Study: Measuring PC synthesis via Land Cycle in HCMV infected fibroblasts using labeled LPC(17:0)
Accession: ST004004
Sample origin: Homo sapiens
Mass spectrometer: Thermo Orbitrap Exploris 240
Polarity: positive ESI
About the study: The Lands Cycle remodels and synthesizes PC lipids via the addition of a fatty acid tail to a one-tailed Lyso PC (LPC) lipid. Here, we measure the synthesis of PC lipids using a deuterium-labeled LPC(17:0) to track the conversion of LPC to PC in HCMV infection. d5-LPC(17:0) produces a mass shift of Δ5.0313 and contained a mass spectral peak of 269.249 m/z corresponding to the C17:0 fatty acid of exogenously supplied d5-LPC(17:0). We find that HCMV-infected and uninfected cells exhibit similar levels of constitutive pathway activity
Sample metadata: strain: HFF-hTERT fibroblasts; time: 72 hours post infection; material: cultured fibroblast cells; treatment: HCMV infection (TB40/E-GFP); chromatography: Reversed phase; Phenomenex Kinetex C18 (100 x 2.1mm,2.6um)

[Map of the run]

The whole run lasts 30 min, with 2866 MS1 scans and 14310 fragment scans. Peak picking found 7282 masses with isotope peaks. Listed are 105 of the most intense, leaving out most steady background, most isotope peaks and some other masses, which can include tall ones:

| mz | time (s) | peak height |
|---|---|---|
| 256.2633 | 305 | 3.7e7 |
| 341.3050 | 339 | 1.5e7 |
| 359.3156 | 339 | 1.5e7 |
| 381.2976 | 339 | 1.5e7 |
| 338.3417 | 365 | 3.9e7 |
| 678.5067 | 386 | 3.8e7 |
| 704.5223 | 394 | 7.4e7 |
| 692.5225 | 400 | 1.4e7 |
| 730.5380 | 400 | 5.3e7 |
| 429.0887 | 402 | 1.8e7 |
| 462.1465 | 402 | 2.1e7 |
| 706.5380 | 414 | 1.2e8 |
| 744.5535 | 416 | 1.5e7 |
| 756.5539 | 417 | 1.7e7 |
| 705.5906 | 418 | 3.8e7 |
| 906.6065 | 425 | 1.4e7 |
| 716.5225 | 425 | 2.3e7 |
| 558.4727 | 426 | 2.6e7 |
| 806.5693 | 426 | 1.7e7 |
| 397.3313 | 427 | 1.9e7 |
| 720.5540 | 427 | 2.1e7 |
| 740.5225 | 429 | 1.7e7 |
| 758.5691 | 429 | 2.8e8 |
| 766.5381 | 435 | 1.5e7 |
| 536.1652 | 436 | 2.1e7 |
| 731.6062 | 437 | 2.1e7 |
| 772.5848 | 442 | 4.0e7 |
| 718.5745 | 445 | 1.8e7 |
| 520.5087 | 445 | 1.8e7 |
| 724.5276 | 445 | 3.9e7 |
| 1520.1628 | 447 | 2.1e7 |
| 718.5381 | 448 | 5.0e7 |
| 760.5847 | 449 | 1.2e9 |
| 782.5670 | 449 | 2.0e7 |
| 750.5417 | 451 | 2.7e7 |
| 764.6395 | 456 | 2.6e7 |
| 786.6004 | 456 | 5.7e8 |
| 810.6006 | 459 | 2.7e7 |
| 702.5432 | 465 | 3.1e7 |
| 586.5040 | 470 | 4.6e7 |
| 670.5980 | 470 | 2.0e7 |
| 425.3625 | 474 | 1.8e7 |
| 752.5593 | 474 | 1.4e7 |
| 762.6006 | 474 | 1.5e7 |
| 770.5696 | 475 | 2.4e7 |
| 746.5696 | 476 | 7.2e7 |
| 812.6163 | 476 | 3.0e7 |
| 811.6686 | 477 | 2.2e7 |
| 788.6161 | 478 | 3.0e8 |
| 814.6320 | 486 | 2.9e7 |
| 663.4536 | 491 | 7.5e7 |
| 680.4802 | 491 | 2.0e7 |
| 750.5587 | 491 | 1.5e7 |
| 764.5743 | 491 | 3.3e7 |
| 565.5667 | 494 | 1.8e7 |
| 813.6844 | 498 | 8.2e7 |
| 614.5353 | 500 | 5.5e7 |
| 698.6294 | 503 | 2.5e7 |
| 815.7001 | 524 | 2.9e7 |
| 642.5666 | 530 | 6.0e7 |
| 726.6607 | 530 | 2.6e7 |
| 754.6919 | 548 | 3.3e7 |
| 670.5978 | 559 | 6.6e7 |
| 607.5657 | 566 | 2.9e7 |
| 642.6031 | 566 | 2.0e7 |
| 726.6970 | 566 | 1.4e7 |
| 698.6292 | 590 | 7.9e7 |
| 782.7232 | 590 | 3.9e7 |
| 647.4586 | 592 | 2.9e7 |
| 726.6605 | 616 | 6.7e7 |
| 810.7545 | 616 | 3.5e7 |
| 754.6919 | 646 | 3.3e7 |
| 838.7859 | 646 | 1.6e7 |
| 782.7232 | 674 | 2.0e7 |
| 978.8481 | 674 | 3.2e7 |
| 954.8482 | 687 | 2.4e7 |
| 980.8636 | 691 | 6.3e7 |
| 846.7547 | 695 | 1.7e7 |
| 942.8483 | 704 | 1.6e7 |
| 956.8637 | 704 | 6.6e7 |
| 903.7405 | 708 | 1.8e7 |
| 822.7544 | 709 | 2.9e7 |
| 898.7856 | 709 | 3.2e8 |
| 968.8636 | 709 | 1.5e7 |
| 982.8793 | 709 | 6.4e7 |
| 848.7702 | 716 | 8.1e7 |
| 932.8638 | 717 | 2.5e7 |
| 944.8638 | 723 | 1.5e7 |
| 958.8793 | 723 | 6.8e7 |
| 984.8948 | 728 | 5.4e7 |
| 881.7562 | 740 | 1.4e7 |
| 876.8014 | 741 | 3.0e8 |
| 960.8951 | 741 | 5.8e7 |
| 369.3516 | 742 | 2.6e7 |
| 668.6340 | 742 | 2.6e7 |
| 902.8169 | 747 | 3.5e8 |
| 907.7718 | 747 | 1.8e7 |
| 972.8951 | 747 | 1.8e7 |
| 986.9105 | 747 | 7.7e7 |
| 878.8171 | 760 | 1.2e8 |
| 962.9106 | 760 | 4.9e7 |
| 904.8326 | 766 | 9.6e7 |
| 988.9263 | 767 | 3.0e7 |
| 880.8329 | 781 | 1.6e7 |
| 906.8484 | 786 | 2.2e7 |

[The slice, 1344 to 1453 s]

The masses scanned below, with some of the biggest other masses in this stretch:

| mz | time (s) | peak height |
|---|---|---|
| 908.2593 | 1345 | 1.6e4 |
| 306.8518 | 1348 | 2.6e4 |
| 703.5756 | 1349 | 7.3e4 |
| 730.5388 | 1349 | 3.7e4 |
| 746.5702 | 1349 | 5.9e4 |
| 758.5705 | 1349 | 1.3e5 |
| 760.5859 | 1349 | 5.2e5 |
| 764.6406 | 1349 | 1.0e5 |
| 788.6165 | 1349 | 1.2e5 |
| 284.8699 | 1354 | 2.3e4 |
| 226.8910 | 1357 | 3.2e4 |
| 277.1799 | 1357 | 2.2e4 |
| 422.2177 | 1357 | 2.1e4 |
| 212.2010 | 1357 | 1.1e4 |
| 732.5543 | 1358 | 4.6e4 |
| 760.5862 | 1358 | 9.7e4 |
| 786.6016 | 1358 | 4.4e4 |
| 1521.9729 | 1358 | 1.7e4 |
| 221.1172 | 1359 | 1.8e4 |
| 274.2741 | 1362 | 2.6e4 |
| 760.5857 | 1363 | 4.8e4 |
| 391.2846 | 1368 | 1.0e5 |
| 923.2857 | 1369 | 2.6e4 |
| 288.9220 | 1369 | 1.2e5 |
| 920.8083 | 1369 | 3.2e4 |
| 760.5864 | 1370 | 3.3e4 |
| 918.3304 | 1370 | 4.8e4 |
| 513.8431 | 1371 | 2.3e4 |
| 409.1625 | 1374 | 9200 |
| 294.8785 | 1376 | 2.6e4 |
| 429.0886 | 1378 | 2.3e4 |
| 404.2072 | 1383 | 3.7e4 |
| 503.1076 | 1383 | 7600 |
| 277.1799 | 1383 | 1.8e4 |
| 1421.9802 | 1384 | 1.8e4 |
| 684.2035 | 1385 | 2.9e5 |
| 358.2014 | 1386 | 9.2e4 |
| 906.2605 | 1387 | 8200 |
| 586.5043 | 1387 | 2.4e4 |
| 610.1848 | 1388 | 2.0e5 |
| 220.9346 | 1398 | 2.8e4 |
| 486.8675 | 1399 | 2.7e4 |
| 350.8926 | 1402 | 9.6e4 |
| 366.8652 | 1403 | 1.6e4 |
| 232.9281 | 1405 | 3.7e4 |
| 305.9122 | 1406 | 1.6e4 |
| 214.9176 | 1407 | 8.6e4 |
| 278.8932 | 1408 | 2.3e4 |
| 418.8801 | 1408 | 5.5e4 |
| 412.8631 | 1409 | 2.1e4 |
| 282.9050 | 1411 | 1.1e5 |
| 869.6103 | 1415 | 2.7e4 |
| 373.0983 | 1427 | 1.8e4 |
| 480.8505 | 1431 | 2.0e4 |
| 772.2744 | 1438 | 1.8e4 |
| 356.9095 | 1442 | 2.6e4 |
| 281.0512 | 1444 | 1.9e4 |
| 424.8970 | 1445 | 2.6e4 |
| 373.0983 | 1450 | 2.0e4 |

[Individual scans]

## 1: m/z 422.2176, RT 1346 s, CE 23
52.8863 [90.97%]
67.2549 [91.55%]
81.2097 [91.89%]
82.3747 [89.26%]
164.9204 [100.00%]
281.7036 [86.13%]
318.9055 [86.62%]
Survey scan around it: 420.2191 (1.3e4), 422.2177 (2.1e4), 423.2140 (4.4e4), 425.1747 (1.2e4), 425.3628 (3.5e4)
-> Ion formula probably C22H32NO7+. This scan alone may not settle the call. Some main peaks are unassigned, so the spectrum may be mixed.

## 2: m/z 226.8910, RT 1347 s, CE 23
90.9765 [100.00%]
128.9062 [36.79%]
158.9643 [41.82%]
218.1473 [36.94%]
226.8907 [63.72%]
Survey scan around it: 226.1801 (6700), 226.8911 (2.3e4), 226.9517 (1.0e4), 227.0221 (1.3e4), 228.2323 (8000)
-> Likely inorganic or metal-containing ion. Confidence 0.65. The spectrum may be mixed.

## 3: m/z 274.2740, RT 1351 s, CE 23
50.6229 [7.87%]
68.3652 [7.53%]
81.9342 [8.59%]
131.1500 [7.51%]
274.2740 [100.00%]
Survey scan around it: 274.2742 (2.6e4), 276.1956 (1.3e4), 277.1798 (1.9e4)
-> Ion formula probably C16H36NO2+. This scan alone may not settle the call.

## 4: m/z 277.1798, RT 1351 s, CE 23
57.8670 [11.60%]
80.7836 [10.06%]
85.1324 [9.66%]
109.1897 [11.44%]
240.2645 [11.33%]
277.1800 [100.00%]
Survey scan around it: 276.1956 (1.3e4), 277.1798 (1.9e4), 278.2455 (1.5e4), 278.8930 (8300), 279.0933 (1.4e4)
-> Ion formula probably C17H25O3+. This scan alone may not settle the call.

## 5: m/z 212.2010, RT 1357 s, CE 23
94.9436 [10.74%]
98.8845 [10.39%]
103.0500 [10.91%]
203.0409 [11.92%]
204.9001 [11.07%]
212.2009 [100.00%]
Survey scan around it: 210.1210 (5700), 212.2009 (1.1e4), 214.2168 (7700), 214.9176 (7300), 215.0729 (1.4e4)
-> Ion formula probably C13H26NO+.

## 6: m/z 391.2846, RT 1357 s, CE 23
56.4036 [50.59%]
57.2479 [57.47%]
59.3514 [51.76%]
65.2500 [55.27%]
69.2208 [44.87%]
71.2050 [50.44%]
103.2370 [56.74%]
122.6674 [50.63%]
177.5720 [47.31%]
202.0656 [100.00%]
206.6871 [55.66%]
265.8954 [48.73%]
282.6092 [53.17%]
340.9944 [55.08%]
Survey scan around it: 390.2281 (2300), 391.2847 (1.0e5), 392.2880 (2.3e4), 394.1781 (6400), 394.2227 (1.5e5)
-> Ion formula probably C24H39O4+. This scan alone may not settle the call. Some main peaks are unassigned, so the spectrum may be mixed.

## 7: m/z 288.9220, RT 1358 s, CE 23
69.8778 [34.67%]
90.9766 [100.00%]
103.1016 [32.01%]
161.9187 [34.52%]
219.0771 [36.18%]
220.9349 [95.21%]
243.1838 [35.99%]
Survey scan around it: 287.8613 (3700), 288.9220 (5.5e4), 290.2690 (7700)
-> Likely inorganic or metal-containing ion. Confidence 0.65.

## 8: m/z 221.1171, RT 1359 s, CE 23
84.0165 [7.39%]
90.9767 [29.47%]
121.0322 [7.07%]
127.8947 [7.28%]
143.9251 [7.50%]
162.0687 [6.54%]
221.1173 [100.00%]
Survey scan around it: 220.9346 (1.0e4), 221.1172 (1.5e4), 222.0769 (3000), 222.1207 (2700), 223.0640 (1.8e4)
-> Composition C13H17O3+; not identified further. May be an in-source fragment.

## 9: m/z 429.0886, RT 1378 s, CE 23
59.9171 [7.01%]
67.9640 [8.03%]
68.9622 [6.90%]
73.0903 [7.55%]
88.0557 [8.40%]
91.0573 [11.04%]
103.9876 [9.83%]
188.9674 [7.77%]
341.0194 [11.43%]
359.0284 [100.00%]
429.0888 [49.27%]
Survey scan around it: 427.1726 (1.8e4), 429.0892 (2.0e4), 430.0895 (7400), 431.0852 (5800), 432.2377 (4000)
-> Likely siloxane background ion. Confidence 0.95.

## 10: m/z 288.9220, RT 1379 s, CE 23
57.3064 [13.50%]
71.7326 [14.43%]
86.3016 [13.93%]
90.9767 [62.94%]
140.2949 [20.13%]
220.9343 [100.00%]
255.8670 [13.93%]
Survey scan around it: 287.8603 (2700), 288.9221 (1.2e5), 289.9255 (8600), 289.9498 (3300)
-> Likely inorganic or metal-containing ion. This scan alone may not settle the call. Confidence 0.78.

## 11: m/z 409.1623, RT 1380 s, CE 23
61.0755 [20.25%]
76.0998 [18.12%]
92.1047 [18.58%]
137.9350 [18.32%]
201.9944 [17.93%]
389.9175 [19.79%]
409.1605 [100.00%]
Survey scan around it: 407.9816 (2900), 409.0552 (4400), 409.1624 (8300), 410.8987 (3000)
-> Ion formula probably C22H26NaO6+. This ion alone may not settle the call. Some main peaks are unassigned, so the spectrum may be mixed.

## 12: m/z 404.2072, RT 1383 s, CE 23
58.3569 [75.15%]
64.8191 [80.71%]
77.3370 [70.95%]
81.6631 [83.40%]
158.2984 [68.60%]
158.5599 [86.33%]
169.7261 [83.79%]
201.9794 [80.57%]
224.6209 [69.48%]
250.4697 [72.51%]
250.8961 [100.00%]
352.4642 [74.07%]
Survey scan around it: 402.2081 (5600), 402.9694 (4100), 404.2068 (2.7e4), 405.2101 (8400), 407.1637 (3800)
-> Ion formula probably C22H30NO6+. This scan alone may not settle the call. Some main peaks are unassigned, so the spectrum may be mixed.

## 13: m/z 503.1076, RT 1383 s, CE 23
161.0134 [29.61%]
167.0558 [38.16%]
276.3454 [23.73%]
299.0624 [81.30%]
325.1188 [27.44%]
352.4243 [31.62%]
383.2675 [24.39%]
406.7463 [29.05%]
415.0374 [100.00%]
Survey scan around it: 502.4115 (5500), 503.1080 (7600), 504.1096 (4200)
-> Likely siloxane background ion. This scan alone may not settle the call. Confidence 0.93.

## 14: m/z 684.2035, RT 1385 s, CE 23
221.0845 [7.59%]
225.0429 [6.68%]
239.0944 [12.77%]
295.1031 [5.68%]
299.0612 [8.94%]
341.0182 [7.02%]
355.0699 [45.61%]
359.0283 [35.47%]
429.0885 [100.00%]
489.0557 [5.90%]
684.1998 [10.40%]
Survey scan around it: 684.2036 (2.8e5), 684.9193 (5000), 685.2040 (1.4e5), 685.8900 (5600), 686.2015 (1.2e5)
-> Likely siloxane background ion. Confidence 0.95.

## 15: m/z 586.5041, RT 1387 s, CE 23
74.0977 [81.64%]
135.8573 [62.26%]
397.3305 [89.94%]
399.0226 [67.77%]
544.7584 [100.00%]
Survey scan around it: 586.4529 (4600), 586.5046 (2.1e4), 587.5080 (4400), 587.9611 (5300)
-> Ion formula probably C34H68NO6+. This scan alone may not settle the call. Some main peaks are unassigned, so the spectrum may be mixed.

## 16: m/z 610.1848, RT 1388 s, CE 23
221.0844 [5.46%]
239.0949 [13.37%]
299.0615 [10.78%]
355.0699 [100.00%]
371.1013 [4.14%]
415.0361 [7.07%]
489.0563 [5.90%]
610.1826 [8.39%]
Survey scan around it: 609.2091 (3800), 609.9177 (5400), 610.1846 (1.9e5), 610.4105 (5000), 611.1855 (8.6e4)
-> Likely siloxane background ion. Confidence 0.95.

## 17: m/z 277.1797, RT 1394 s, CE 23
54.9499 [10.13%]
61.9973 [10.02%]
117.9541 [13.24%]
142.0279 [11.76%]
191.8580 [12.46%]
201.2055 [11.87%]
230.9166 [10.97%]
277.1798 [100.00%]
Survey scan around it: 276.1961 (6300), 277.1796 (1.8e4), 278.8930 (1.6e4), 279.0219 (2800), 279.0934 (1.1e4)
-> Ion formula probably C17H25O3+. This scan alone may not settle the call.

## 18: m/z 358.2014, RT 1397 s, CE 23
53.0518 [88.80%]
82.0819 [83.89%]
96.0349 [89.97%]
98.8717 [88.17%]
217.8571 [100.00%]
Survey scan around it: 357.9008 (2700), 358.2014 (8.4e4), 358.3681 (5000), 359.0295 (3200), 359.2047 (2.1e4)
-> Ion formula probably C21H28NO4+. Some main peaks are unassigned, so the spectrum may be mixed.

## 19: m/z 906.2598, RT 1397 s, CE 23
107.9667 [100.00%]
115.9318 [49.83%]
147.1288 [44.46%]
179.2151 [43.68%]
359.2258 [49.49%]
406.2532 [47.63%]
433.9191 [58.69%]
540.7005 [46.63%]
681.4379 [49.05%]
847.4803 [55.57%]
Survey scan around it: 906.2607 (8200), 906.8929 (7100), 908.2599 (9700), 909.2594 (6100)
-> Likely siloxane background ion. This scan alone may not settle the call. Confidence 0.93.

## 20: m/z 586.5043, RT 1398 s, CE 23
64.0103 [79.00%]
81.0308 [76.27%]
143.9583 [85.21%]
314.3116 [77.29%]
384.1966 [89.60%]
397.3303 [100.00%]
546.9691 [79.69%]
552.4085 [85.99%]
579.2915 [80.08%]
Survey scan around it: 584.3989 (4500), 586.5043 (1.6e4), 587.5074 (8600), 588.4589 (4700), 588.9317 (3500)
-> Ion formula probably C34H68NO6+.

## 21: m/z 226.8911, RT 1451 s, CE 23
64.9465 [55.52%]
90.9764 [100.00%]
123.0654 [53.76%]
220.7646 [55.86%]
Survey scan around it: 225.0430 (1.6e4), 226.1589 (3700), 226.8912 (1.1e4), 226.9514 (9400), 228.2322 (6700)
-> Likely inorganic or metal-containing ion. Confidence 0.65.

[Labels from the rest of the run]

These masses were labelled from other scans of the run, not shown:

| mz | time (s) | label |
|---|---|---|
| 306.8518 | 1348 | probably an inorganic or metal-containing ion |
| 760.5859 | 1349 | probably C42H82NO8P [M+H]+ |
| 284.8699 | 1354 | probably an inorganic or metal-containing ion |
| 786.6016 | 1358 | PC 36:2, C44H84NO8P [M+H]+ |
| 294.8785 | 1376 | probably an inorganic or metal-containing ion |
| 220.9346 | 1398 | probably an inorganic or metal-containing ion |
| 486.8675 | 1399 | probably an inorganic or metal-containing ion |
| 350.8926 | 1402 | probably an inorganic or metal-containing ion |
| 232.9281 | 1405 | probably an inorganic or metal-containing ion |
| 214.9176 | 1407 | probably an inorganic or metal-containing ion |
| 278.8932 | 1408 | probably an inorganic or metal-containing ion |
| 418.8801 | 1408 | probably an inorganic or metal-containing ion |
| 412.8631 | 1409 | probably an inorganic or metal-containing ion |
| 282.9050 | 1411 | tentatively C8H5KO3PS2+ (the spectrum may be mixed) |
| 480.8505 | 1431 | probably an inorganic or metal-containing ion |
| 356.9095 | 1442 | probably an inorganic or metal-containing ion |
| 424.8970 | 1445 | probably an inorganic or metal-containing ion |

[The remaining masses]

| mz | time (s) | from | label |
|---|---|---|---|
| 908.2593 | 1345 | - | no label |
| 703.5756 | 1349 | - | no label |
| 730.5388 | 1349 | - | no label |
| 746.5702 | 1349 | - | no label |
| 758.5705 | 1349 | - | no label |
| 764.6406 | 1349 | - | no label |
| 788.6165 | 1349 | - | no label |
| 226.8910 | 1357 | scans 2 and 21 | probably an inorganic or metal-containing ion |
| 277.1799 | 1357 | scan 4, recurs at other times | tentatively C17H25O3+ (perhaps background, or a peak's tail) |
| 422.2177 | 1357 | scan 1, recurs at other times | tentatively C22H32NO7+ (the spectrum may be mixed) (perhaps background, or a peak's tail) |
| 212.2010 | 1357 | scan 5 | tentatively C13H26NO+ |
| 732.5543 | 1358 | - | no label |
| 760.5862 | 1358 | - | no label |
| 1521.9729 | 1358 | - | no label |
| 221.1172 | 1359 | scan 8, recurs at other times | probably C13H17O3+ (perhaps background, or a peak's tail) |
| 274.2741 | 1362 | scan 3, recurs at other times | tentatively C16H36NO2+ (perhaps background, or a peak's tail) |
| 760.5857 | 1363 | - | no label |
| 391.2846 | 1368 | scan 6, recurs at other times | tentatively C24H39O4+ (the spectrum may be mixed) (perhaps background, or a peak's tail) |
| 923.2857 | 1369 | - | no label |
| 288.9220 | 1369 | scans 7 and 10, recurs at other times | probably an inorganic or metal-containing ion (perhaps background, or a peak's tail) |
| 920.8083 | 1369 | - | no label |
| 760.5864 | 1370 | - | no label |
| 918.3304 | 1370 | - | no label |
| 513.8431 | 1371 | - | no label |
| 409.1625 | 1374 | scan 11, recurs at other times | tentatively C22H26NaO6+ (the spectrum may be mixed) (perhaps background, or a peak's tail) |
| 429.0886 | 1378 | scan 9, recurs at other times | probably a siloxane background ion (perhaps background, or a peak's tail) |
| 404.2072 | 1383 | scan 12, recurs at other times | tentatively C22H30NO6+ (the spectrum may be mixed) (perhaps background, or a peak's tail) |
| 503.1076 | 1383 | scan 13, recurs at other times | probably a siloxane background ion (perhaps background, or a peak's tail) |
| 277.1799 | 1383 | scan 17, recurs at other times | tentatively C17H25O3+ (perhaps background, or a peak's tail) |
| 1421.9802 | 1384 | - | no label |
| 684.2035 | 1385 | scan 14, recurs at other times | probably a siloxane background ion (perhaps background, or a peak's tail) |
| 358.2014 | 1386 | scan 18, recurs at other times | tentatively C21H28NO4+ (the spectrum may be mixed) (perhaps background, or a peak's tail) |
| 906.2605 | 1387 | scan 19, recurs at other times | probably a siloxane background ion (perhaps background, or a peak's tail) |
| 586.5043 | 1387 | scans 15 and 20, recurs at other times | tentatively C34H68NO6+ (the spectrum may be mixed) (perhaps background, or a peak's tail) |
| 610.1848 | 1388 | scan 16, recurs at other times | probably a siloxane background ion (perhaps background, or a peak's tail) |
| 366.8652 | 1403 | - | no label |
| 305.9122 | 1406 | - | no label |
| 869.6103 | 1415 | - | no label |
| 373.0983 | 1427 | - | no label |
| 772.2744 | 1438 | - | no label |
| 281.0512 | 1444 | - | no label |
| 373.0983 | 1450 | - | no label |